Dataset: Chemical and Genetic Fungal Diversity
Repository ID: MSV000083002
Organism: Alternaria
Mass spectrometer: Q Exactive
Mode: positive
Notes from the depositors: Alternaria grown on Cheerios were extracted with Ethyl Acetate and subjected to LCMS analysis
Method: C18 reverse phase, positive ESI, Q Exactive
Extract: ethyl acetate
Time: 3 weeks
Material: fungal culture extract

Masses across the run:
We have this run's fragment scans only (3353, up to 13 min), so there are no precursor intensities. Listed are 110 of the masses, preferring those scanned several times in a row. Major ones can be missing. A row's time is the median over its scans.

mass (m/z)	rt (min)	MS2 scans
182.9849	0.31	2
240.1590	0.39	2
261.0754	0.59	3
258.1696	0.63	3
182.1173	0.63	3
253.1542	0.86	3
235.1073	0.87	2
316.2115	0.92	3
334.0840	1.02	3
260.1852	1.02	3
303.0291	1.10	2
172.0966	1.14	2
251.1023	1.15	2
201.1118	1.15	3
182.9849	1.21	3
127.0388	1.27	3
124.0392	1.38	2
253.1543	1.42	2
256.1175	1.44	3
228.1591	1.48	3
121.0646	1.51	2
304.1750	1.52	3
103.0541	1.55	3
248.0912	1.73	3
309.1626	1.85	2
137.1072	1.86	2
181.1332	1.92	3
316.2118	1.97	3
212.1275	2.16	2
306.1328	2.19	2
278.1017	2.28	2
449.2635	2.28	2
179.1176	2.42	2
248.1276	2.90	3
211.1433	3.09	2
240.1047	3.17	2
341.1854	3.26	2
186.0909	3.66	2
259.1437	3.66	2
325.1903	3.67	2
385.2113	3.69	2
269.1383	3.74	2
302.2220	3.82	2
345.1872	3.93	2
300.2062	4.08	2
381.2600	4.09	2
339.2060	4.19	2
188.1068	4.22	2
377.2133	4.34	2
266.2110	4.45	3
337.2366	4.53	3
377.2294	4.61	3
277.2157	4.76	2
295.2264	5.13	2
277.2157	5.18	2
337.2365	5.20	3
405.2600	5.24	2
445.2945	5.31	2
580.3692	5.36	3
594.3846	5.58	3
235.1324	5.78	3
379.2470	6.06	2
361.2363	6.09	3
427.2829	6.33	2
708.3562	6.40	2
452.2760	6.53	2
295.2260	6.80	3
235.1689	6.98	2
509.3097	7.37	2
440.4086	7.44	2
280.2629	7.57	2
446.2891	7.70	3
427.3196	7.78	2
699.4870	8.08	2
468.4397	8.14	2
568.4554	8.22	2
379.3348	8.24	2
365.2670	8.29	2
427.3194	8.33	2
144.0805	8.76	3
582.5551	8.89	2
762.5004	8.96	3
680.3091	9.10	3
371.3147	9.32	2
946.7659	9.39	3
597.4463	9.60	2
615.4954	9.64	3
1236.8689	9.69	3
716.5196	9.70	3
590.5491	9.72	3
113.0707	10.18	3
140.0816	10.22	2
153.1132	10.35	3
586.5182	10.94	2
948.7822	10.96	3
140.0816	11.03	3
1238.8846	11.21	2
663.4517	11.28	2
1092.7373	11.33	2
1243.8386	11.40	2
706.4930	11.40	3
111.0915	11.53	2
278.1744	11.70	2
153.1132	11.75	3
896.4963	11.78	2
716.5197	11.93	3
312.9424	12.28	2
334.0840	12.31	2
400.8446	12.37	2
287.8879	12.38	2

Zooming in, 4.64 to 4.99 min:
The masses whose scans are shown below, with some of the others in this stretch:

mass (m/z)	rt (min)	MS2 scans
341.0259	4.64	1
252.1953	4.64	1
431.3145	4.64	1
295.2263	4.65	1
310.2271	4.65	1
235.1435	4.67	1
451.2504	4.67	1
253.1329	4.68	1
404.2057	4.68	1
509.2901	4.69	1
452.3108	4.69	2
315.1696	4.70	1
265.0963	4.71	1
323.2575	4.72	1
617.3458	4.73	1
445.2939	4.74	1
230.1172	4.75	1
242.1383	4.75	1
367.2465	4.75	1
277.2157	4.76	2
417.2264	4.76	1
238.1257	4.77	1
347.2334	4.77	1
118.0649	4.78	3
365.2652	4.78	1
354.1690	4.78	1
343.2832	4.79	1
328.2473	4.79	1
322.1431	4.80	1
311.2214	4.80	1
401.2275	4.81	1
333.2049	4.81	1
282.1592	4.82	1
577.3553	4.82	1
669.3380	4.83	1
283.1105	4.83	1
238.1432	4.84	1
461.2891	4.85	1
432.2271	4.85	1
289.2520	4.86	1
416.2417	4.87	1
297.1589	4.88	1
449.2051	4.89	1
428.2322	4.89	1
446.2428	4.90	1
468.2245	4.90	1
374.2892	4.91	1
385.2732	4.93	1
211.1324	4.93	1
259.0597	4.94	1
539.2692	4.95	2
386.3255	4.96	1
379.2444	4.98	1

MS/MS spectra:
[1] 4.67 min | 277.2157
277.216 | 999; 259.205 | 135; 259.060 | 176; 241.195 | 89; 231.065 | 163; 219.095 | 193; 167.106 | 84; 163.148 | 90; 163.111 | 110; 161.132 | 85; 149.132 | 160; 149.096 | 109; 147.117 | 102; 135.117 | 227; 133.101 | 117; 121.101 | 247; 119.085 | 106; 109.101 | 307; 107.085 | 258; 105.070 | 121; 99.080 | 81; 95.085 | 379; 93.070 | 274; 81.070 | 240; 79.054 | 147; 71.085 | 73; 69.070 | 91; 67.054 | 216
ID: The ion is C18H29O2+. Class: Fatty Acyls.

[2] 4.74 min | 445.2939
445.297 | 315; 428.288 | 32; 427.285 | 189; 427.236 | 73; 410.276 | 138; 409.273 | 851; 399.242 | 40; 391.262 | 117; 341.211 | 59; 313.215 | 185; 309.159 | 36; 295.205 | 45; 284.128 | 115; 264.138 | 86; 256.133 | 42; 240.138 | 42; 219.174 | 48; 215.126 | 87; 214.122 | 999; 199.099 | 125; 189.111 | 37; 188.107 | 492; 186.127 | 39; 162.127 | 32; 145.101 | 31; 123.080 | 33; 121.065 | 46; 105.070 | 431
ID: Best ion formula, uncertain: C27H41O5+.

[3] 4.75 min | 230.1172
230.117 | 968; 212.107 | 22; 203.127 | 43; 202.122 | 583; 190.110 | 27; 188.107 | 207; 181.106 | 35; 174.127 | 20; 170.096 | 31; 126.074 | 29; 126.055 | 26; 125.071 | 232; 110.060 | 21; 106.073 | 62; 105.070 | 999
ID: The ion is C14H16NO2+.

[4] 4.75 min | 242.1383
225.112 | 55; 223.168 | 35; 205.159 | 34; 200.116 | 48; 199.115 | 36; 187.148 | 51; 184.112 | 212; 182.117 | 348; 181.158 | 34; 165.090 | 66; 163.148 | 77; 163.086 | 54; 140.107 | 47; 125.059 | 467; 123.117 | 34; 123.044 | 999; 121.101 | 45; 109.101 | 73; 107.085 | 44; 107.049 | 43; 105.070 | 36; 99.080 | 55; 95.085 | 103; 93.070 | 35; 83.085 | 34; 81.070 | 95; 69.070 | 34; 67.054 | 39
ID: The ion is C12H20NO4+.

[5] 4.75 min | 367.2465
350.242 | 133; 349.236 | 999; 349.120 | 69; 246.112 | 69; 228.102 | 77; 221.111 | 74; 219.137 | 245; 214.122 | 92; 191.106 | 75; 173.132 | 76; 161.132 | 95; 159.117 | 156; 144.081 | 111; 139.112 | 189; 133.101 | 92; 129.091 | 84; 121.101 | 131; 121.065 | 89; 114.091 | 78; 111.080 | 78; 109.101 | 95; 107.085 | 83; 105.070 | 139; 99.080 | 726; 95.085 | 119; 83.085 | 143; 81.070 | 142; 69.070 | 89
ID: The ion is C21H35O5+.

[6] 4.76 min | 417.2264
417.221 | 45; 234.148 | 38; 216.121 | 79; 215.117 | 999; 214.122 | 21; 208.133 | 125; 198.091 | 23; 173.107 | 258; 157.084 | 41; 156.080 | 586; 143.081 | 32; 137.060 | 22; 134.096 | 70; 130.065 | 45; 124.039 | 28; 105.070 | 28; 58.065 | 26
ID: Tentative formulas, best first: C17H33N6O4S+, score 0.12. By mass alone: 173.107 C11H13N2+, 156.080 C11H10N+, 134.096 C9H12N+.

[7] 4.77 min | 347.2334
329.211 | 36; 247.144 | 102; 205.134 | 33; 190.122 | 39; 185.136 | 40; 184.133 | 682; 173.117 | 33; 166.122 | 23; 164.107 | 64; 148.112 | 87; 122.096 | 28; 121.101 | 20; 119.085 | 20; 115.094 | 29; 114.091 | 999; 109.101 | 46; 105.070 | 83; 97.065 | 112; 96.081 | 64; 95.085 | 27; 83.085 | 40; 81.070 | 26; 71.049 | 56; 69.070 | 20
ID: By mass alone: 164.107 C10H14NO+, 148.112 C10H14N+, 114.091 C6H12NO+, 105.070 C8H9+, 97.065 C6H9O+.

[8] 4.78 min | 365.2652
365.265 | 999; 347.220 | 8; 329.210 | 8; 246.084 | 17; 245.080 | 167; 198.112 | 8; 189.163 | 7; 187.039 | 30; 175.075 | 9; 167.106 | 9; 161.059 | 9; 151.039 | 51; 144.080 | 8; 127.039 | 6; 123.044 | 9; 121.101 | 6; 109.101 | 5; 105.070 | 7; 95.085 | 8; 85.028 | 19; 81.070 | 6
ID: By mass alone: 144.080 C10H10N+, 123.044 C7H7O2+, 85.028 C4H5O2+.

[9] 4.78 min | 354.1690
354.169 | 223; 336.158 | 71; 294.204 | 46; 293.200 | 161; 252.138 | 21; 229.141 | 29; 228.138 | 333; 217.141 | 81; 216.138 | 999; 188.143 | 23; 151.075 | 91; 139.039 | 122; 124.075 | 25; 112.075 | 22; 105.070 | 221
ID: The ion is C21H24NO4+.

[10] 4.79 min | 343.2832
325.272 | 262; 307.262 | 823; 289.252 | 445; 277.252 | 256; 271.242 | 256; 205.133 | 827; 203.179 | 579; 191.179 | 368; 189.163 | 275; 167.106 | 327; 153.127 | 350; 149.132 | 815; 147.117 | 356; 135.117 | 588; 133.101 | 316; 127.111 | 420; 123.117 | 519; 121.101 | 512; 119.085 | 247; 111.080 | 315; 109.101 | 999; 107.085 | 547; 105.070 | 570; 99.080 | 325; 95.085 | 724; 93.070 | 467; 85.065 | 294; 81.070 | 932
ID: Neutral losses: H2O to 325.272, 2 H2O to 307.262, 3 H2O to 289.252. By mass alone: 135.117 C10H15+, 109.101 C8H13+, 105.070 C8H9+, 95.085 C7H11+, 81.070 C6H9+.

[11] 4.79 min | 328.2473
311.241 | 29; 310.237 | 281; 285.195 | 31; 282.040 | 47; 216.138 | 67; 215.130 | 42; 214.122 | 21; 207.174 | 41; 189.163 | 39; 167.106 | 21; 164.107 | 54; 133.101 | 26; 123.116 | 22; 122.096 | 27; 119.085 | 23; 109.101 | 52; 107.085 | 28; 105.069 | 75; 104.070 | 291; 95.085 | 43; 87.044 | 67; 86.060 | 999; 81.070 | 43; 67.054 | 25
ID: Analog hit: 3-hydroxytridecanoyl GABA | CCCCCCCCCCC(O)CC(=O)NCCCC(=O)O | [M+H]+ | delta +12.0000 | +C. That gives C18H33NO4 ([M+H]+). Treat the relationship as a lead only.

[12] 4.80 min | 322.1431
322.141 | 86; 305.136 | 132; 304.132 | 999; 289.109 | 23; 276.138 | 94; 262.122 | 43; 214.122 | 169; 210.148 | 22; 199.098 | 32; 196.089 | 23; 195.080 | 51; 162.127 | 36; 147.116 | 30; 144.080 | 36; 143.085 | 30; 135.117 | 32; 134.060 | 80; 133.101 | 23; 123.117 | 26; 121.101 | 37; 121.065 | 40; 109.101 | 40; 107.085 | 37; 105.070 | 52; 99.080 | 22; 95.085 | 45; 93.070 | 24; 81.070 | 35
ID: Likely formula C20H19NO3 ([M+H]+, ion C20H20NO3+).

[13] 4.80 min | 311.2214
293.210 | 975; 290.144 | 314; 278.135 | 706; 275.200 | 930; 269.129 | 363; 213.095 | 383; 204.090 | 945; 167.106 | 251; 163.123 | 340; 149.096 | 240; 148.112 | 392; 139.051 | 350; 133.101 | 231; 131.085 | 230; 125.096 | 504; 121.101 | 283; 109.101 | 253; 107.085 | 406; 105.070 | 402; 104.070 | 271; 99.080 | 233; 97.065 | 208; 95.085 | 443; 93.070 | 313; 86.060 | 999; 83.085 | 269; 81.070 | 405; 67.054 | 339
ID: The ion is C18H31O4+.

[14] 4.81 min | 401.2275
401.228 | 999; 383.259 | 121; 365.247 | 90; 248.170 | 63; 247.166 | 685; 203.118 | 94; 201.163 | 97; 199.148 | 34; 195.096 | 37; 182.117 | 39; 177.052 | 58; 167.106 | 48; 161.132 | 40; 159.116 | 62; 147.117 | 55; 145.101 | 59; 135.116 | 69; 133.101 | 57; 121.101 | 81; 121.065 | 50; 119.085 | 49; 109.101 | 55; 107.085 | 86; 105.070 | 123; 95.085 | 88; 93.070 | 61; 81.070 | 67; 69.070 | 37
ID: Likely formula C22H34O5 ([M+Na]+, ion C22H34NaO5+).

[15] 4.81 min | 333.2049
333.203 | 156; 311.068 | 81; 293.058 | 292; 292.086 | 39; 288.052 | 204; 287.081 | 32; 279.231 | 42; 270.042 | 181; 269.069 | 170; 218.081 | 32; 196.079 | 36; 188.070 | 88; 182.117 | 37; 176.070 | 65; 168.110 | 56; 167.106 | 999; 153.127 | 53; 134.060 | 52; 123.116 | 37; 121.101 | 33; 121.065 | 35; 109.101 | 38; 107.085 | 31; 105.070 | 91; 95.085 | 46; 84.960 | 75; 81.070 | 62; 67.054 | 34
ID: The ion is C20H29O4+.

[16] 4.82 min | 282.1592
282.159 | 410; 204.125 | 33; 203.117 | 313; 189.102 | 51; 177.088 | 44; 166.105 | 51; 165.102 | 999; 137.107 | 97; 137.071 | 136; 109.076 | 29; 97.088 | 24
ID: Likely formula C17H19N3O ([M+H]+, ion C17H20N3O+).

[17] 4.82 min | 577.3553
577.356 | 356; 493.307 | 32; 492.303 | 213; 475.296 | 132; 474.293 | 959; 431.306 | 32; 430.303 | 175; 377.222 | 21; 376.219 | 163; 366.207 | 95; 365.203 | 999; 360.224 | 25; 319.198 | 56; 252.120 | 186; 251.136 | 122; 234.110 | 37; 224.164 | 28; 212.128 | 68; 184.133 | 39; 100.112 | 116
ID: Likely formula C28H50N4O7 ([M+Na]+, ion C28H50N4NaO7+).

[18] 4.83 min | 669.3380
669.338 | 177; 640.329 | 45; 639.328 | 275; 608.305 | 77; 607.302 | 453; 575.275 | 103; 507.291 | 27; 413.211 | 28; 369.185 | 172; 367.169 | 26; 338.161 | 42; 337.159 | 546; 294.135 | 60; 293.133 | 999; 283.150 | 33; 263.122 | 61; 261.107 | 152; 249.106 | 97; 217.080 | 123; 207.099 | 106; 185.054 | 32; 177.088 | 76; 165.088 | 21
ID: Best ion formula, uncertain: C24H46N12NaO9+.
Ranked candidates for C24H46N12O9 [M+Na]+: COCN(COC)c1nc(NCOCNc2nc(N(COC)COC)nc(N(COC)COC)n2)nc(N(COC)COC)n1, p=0.18 | something else, p=0.82

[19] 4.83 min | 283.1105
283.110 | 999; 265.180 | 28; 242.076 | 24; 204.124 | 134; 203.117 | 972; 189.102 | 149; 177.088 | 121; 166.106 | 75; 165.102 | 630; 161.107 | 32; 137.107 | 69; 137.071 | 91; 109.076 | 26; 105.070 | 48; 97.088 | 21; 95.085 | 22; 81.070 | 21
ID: Best ion formula, uncertain: C13H19N2O3S+.

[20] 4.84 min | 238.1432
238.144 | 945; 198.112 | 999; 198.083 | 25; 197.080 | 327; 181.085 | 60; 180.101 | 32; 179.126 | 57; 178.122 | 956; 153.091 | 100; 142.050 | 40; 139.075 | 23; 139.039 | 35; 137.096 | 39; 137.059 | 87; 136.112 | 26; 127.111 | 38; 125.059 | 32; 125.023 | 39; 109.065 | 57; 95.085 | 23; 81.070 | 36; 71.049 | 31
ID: Best ion formula, uncertain: C13H20NO3+.

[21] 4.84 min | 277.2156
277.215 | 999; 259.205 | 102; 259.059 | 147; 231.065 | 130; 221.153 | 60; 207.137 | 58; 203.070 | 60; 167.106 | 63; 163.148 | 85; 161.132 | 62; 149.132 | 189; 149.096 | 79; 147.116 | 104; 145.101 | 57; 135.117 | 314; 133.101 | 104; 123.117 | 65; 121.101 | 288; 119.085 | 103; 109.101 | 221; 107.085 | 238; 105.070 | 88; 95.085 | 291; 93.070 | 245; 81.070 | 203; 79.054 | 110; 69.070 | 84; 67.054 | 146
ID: The ion is C18H29O2+. Class: Fatty Acyls.

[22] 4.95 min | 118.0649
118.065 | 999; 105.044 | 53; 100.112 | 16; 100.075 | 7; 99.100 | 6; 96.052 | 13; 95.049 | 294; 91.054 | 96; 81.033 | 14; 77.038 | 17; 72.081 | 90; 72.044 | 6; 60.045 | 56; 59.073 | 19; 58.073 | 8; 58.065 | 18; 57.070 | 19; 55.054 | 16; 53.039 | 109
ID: Best ion formula, uncertain: C8H8N+.

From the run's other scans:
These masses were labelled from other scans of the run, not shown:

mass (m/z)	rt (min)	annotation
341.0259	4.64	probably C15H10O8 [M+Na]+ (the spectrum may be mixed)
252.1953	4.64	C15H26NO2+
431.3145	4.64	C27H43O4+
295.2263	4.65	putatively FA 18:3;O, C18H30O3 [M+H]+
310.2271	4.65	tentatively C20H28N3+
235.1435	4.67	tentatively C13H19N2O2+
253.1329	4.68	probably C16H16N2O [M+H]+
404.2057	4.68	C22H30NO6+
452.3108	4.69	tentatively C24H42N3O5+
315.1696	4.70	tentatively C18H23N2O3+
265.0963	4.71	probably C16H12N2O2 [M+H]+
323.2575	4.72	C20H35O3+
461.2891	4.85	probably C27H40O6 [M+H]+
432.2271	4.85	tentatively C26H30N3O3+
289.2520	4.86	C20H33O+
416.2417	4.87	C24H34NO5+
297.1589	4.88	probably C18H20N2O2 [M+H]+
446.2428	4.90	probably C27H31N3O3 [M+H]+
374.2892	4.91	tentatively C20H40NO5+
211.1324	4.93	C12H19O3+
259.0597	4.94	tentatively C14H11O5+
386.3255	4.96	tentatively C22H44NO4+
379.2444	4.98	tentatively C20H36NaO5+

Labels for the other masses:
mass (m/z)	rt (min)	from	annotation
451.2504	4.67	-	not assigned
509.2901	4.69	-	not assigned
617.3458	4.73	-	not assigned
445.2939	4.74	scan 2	tentatively C27H41O5+
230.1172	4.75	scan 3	C14H16NO2+
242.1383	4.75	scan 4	C12H20NO4+
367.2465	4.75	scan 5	C21H35O5+
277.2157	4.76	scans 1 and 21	C18H29O2+
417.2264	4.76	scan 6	not assigned
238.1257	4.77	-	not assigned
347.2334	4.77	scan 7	not assigned
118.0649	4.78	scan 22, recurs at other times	tentatively C8H8N+ (perhaps background, or a peak's tail)
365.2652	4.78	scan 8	not assigned
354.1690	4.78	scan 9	C21H24NO4+
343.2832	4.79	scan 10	not assigned
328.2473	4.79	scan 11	probably C18H33NO4 [M+H]+
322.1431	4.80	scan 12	probably C20H19NO3 [M+H]+
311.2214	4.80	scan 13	C18H31O4+
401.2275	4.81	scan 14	probably C22H34O5 [M+Na]+
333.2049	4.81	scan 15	C20H29O4+
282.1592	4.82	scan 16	probably C17H19N3O [M+H]+
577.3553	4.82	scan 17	probably C28H50N4O7 [M+Na]+
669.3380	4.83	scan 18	tentatively C24H46N12NaO9+
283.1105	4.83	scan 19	tentatively C13H19N2O3S+
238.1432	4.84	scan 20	tentatively C13H20NO3+
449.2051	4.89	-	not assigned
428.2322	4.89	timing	probably [M+H-H2O]+ of the molecule that gives 446.2428 (C27H31N3O3)
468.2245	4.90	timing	probably [M+Na]+ of the molecule that gives 446.2428 (C27H31N3O3)
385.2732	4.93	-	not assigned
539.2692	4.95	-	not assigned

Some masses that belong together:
- At 4.90 min, 3 masses probably come from one molecule, C27H31N3O3: 446.2428 [M+H]+, 468.2245 [M+Na]+ and 428.2322 [M+H-H2O]+.